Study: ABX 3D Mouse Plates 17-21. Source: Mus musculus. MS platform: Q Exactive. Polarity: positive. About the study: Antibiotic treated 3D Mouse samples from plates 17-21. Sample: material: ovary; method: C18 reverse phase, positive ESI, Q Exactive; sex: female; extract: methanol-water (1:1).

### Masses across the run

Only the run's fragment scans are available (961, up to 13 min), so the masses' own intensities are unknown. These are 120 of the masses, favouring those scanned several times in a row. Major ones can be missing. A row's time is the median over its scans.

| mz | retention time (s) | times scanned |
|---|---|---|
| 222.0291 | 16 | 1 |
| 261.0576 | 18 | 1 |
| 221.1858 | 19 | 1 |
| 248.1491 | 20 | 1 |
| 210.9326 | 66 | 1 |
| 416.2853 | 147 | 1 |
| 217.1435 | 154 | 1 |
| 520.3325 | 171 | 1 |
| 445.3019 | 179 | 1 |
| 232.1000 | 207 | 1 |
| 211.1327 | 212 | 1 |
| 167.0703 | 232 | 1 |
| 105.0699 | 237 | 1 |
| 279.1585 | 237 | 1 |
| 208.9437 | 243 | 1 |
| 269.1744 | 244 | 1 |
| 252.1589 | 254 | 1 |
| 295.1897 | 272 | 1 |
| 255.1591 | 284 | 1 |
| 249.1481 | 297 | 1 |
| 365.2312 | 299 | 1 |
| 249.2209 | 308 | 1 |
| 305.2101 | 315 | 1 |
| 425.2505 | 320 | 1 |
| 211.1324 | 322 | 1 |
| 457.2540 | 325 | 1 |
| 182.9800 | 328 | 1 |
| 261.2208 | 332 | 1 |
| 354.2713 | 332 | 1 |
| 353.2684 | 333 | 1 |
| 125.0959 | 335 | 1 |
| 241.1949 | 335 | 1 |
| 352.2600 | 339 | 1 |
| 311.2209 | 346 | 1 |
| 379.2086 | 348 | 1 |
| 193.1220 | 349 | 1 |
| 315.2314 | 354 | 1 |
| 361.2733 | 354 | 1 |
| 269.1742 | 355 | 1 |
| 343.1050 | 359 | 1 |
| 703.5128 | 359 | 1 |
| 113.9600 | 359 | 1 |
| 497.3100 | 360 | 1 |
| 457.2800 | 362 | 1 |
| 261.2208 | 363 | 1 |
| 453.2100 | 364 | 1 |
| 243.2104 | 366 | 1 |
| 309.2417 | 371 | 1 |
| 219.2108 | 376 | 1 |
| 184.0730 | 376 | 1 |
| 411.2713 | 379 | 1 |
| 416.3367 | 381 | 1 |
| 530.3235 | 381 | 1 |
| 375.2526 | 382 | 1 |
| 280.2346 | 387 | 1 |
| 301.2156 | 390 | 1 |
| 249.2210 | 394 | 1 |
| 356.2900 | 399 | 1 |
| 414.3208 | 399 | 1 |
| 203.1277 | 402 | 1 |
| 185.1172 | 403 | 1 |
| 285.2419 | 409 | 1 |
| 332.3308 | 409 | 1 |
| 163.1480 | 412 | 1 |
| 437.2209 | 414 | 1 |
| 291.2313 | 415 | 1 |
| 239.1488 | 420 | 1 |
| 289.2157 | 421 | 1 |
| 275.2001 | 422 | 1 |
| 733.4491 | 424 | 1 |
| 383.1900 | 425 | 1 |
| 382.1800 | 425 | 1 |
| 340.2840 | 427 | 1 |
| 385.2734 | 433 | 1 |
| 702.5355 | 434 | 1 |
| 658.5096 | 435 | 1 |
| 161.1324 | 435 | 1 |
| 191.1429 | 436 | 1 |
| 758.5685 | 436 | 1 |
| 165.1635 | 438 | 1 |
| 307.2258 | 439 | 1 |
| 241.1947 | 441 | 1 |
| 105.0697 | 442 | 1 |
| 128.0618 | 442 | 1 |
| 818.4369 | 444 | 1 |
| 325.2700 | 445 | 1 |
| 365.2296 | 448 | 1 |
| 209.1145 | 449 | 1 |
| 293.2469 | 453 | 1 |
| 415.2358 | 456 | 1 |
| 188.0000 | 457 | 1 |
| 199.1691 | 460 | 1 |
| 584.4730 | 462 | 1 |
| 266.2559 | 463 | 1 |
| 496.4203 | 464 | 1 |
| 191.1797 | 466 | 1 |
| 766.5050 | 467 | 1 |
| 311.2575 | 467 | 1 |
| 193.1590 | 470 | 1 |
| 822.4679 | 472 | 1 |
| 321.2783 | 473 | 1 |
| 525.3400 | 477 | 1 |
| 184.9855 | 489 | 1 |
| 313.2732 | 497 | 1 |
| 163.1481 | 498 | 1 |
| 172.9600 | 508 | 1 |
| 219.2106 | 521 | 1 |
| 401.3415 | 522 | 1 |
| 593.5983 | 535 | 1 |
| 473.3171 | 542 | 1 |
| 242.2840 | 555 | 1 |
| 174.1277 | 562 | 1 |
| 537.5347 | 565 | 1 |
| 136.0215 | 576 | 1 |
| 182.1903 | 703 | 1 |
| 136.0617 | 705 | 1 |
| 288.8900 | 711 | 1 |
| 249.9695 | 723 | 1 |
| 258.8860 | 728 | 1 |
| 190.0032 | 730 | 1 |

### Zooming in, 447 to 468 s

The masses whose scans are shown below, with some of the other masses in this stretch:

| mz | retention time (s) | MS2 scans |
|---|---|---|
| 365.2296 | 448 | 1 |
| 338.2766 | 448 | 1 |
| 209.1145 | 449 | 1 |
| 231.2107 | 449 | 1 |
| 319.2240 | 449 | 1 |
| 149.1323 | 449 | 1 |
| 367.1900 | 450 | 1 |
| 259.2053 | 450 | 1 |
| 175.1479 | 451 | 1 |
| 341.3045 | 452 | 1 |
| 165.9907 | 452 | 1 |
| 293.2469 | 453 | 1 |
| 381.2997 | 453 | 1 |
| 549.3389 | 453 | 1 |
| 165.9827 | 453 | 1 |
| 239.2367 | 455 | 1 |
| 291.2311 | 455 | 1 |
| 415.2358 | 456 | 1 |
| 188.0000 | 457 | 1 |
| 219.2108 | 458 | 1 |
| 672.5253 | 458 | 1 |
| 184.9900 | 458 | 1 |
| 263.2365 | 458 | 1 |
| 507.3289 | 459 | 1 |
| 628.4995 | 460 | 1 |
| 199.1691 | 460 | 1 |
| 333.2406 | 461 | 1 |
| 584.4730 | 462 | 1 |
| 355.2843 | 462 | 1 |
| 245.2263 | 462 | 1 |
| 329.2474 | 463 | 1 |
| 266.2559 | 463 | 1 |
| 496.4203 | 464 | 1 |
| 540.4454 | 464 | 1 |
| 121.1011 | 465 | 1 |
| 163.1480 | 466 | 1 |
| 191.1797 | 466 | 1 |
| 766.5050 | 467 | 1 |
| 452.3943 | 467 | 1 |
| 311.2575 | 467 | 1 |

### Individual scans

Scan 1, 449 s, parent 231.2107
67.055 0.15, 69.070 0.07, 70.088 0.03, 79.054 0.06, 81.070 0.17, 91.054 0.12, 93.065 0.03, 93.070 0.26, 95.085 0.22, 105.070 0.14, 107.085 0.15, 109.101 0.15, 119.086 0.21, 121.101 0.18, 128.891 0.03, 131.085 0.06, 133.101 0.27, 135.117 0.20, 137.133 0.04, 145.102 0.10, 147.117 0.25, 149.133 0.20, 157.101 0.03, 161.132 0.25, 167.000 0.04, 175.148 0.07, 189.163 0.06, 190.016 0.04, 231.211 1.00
Peaks explained: 161.132 C12H17+, 147.117 C11H15+, 133.101 C10H13+, 93.070 C7H9+. Ion formula C17H27+; adduct and structure open.

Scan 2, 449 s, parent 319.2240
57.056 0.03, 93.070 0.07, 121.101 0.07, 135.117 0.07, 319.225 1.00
Ion formula C18H32NaO3+; adduct and structure open. Another ion of the same compound would help confirm this.

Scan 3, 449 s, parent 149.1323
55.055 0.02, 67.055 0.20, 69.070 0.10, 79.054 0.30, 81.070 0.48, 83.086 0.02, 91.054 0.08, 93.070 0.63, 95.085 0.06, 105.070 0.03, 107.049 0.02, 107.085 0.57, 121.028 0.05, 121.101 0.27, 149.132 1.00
Fragments: 107.085 C8H11+, 93.070 C7H9+. Ion formula C11H17+; adduct and structure open.

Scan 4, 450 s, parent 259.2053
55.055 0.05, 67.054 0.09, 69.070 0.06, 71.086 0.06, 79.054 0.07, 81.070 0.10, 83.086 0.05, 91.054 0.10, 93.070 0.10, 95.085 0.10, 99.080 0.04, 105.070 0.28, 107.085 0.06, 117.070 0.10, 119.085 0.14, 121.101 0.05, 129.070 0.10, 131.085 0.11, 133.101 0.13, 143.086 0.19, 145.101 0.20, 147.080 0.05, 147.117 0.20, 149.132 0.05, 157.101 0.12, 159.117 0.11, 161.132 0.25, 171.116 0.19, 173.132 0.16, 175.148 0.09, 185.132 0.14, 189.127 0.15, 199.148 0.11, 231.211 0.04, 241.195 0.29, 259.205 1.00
Fragment formulas: 241.195 C18H25+, 171.116 C13H15+, 161.132 C12H17+, 147.117 C11H15+, 145.101 C11H13+, 105.070 C8H9+. Ion formula C18H27O+; adduct and structure open. Likely class: Fatty Acyls.

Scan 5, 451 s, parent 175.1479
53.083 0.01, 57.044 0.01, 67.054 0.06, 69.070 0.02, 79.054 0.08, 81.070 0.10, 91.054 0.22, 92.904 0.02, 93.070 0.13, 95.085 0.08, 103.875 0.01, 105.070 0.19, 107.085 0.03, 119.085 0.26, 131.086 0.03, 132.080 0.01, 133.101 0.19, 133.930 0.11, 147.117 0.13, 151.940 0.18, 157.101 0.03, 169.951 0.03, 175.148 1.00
Peaks explained: 119.085 C9H11+, 91.054 C7H7+. Ion formula C13H19+; adduct and structure open.

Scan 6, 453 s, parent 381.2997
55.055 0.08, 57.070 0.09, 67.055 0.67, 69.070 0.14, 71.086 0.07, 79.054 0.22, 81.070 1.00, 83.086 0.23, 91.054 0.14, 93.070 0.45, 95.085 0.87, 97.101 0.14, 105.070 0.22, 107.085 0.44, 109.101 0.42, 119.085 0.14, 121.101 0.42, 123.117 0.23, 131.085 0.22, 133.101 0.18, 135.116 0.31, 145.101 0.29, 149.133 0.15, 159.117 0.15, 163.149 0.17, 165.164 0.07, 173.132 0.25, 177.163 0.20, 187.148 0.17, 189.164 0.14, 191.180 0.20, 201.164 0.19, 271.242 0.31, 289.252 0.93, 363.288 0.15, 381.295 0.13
Precursor loses H2O to 363.288. C23H41O4+; most likely C23H40O4 as [M+H]+. No structure assigned. Likely class: Glycerolipids.

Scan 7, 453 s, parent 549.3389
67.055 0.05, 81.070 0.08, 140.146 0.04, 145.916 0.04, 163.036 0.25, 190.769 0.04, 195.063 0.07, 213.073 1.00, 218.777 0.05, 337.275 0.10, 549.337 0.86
By mass alone: 81.070 C6H9+, 67.055 C5H7+. Candidate ion formulas, none certain: C29H50NaO8+ 0.42.

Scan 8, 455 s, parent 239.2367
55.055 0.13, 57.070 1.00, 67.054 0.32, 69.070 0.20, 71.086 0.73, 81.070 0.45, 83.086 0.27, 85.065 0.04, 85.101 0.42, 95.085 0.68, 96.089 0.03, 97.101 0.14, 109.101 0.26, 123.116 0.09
Peaks explained: 71.086 C5H11+, 57.070 C4H9+. Ion formula C16H31O+; adduct and structure open. Likely class: Fatty Acyls.

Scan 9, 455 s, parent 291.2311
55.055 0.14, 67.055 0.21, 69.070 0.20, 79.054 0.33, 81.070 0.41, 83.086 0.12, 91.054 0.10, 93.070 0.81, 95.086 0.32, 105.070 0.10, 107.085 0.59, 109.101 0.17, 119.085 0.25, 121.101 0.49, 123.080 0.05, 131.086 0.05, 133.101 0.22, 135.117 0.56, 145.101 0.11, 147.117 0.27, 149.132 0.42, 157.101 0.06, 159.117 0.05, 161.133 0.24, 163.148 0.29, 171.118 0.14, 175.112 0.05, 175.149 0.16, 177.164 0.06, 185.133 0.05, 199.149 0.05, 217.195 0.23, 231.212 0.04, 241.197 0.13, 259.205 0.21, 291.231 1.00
Peaks explained: 149.132 C11H17+, 135.117 C10H15+, 121.101 C9H13+, 107.085 C8H11+, 93.070 C7H9+, 81.070 C6H9+. Ion formula C19H31O2+; adduct and structure open. Likely class: Fatty Acyls.

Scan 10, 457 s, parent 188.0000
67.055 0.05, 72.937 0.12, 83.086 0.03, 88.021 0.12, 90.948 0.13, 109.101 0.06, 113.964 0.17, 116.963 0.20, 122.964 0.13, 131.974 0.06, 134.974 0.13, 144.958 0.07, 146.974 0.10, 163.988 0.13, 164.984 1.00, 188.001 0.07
Reads as inorganic or metal-containing ion.

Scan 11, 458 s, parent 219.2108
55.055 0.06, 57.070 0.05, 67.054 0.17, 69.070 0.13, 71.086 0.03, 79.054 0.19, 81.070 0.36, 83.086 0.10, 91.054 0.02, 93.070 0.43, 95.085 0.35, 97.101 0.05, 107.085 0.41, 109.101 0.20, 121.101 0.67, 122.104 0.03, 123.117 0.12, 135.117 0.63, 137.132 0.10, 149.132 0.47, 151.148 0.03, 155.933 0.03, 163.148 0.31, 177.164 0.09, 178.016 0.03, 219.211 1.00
Ion formula C16H27+; adduct and structure open.

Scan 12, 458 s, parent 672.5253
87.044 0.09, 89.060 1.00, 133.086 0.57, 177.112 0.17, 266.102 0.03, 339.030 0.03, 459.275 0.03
Assigned ions: 177.112 C8H17O4+, 133.086 C6H13O3+, 89.060 C4H9O2+. C34H74NO11+; most likely C34H70O11 as [M+NH4]+. No structure assigned.
Candidates for C34H70O11 [M+NH4]+, with the chance of each:
  CCCCCCCCCCCCCCOCCOCCOCCOCCOCCOCCOCCOCCOCCOCCO: 28%
  CCCCCCCCCCCCC(C)OCCOCCOCCOCCOCCOCCOCCOCCOCCOCCO (in silico): 5%
  not listed: 67%

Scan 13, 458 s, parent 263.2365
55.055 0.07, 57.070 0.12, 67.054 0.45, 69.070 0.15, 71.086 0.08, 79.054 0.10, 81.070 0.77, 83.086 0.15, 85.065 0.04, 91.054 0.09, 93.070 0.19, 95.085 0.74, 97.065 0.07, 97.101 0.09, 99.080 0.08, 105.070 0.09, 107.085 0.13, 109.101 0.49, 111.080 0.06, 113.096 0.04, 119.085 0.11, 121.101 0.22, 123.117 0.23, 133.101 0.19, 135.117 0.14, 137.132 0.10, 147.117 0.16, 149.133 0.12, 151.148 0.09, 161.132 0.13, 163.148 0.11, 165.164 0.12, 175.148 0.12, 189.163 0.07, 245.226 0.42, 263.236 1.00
Fragment formulas: 245.226 C18H29+, 123.117 C9H15+, 109.101 C8H13+, 95.085 C7H11+, 81.070 C6H9+, 67.054 C5H7+. Ion formula C18H31O+; adduct and structure open.

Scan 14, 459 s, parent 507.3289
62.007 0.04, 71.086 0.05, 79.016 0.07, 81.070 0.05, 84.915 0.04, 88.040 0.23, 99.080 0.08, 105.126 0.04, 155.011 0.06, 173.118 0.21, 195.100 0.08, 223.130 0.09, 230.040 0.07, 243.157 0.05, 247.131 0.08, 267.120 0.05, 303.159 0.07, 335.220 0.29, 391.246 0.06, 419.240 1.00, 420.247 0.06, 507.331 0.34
By mass alone: 99.080 C6H11O+, 88.040 C3H6NO2+, 81.070 C6H9+.

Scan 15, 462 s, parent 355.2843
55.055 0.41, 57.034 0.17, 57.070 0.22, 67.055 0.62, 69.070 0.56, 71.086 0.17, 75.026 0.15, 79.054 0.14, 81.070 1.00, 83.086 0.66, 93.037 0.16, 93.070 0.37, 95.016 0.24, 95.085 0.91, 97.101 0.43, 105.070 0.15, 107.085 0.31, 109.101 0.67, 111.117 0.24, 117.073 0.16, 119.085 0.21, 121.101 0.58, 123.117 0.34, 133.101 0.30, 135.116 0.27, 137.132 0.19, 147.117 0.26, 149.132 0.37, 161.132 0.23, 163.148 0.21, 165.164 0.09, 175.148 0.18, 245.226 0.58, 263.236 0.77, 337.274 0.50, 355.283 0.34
Precursor loses H2O to 337.274. Fragment formulas: 95.085 C7H11+, 81.070 C6H9+. C21H39O4+; most likely C21H38O4 as [M+H]+. No structure assigned.

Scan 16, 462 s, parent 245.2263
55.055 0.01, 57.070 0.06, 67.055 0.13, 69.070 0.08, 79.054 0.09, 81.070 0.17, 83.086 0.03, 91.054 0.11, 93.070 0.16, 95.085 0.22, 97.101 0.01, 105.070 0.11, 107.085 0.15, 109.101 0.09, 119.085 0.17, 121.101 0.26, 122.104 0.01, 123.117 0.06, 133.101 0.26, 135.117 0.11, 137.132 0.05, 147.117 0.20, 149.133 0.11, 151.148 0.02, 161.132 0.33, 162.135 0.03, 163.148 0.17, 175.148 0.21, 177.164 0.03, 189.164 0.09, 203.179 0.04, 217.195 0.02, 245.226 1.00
Fragments: 161.132 C12H17+, 133.101 C10H13+, 121.101 C9H13+, 95.085 C7H11+. Ion formula C18H29+; adduct and structure open. May be an in-source fragment.

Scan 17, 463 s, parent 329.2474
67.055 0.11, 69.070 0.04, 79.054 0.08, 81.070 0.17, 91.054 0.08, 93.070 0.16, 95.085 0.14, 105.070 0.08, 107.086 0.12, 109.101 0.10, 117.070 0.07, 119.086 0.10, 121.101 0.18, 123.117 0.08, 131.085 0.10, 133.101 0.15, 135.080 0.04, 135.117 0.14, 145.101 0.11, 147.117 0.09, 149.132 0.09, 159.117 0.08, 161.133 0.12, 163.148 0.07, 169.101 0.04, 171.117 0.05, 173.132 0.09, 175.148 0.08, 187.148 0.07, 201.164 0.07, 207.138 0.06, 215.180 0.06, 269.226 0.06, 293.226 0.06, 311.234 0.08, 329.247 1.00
Fragment formulas: 121.101 C9H13+, 93.070 C7H9+, 81.070 C6H9+. Level 3: related to the [M+H]+ ion of 2-Androstenone, CC12CCC3C(CCC4CC=CCC43C)C1CCC2=O, with +C3H4O (+56.0262 Da). Ion C22H33O2+, neutral C22H32O2. The scaffold is a hypothesis.

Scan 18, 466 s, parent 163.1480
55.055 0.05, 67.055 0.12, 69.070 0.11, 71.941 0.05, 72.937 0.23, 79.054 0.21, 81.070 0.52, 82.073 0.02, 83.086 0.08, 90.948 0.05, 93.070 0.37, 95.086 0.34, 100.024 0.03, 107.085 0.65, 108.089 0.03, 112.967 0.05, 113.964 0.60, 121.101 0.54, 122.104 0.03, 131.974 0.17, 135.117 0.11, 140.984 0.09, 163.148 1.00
Fragments: 121.101 C9H13+, 107.085 C8H11+, 81.070 C6H9+. Ion formula C12H19+; adduct and structure open.

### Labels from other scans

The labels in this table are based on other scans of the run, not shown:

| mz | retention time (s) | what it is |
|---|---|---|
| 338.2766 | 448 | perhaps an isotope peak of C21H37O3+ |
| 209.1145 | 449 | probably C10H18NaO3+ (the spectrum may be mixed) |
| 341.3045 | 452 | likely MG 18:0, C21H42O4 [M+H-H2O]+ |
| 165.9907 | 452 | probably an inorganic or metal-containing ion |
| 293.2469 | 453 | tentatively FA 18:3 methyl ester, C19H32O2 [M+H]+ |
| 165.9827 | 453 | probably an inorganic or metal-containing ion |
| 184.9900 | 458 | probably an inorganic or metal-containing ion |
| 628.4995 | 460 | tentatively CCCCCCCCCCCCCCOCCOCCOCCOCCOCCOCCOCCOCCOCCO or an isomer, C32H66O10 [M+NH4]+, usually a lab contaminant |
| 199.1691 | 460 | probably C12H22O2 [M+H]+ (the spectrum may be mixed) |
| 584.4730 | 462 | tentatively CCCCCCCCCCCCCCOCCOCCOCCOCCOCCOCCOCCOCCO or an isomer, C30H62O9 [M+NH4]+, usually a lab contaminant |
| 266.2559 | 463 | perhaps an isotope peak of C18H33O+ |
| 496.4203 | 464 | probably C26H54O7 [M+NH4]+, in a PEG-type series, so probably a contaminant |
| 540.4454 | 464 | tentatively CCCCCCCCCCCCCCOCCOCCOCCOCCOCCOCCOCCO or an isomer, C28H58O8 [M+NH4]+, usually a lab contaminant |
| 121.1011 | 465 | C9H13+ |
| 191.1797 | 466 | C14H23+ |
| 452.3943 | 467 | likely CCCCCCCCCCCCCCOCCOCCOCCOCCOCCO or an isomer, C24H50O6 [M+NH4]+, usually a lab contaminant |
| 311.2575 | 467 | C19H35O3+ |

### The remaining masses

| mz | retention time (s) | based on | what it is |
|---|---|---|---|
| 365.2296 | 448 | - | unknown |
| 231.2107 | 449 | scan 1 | C17H27+ |
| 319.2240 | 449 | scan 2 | probably C18H32NaO3+ |
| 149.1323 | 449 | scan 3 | C11H17+ |
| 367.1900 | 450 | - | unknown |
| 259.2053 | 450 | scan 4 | C18H27O+ |
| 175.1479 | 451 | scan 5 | C13H19+ |
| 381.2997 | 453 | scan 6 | probably C23H40O4 [M+H]+ |
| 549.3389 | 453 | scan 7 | unknown |
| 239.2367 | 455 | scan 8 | C16H31O+ |
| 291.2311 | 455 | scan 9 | C19H31O2+ |
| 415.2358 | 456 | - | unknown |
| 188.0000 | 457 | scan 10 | probably an inorganic or metal-containing ion |
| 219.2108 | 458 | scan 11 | C16H27+ |
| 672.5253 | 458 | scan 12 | probably C34H70O11 [M+NH4]+, in a PEG-type series, so probably a contaminant |
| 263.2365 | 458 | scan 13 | C18H31O+ |
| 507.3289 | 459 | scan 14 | unknown |
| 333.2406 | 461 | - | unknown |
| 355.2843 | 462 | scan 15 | probably C21H38O4 [M+H]+ |
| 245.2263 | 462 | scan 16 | C18H29+ |
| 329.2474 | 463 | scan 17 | probably C22H32O2 [M+H]+ |
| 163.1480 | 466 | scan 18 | C12H19+ |
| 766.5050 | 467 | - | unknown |